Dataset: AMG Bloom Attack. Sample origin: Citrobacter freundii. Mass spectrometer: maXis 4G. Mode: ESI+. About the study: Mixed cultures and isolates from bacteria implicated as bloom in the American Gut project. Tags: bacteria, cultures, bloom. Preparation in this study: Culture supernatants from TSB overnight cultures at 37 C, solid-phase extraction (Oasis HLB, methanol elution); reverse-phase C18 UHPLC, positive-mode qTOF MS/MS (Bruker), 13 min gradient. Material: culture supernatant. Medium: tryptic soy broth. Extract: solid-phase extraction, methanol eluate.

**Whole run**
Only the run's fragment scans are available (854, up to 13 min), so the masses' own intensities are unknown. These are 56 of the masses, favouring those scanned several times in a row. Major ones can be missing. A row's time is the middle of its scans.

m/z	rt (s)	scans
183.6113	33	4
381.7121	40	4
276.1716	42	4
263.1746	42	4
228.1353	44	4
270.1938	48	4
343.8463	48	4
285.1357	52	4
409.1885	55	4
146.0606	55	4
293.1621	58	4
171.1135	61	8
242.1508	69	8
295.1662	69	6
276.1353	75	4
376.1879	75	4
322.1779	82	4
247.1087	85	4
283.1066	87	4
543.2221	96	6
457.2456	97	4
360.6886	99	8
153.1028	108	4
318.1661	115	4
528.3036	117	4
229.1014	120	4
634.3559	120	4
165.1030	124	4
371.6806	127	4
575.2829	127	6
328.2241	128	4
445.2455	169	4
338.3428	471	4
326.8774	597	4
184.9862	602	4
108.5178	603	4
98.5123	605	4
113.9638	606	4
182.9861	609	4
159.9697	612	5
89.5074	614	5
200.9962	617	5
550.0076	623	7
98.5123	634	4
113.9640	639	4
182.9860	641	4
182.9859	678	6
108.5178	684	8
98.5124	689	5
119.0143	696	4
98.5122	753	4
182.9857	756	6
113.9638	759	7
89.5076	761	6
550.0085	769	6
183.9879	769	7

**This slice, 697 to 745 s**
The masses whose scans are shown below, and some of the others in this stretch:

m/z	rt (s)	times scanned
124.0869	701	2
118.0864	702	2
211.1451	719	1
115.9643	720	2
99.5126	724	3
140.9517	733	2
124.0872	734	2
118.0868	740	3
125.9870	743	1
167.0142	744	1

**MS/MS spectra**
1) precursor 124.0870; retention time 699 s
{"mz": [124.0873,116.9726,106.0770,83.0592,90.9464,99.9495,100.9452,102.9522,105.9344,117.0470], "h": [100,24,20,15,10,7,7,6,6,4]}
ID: Composition C6H10N3+; not identified further. This scan alone may not settle the call.

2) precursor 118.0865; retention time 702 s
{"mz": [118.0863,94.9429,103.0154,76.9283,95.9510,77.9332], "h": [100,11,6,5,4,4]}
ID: Ion formula probably C5H12NO2+.

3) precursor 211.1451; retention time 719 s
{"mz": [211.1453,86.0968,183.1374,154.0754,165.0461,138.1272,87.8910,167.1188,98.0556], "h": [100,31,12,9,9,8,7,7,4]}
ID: Ion formula probably C11H19N2O2+. Confidence 0.62.
Peaks: 86.0968 = C5H12N+ (C6H7NO2 lost) | 138.1272 = C9H16N+ (C2H3NO2 lost) | 167.1188 = C9H15N2O+ (C2H4O lost) | 211.1453 = C11H19N2O2+ precursor

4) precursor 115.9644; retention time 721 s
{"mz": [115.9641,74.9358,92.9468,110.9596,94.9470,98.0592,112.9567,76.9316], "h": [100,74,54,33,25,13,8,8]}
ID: Likely inorganic or metal-containing ion. Confidence 0.80.

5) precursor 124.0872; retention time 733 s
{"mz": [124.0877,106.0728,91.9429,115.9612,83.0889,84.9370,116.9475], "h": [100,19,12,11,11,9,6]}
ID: Ion formula probably C6H10N3+. This scan alone may not settle the call.

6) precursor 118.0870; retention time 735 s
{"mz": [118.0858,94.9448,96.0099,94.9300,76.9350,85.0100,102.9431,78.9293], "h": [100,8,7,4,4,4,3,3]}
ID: Ion formula probably C5H12NO2+.

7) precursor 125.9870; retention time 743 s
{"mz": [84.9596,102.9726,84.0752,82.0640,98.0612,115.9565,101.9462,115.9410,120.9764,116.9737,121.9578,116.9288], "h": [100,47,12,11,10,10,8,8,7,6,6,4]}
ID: Likely inorganic or metal-containing ion. Confidence 0.80.

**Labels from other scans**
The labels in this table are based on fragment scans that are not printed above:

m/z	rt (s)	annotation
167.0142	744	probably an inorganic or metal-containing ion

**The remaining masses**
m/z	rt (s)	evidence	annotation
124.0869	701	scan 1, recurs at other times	probably C6H10N3+ (perhaps background, or a peak's tail)
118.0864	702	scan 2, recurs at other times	tentatively C5H12NO2+ (perhaps background, or a peak's tail)
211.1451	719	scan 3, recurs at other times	tentatively C11H19N2O2+ (perhaps background, or a peak's tail)
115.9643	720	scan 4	probably an inorganic or metal-containing ion
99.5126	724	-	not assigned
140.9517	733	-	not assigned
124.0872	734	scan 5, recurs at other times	tentatively C6H10N3+ (perhaps background, or a peak's tail)
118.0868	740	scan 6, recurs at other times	tentatively C5H12NO2+ (perhaps background, or a peak's tail)
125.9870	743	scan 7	probably an inorganic or metal-containing ion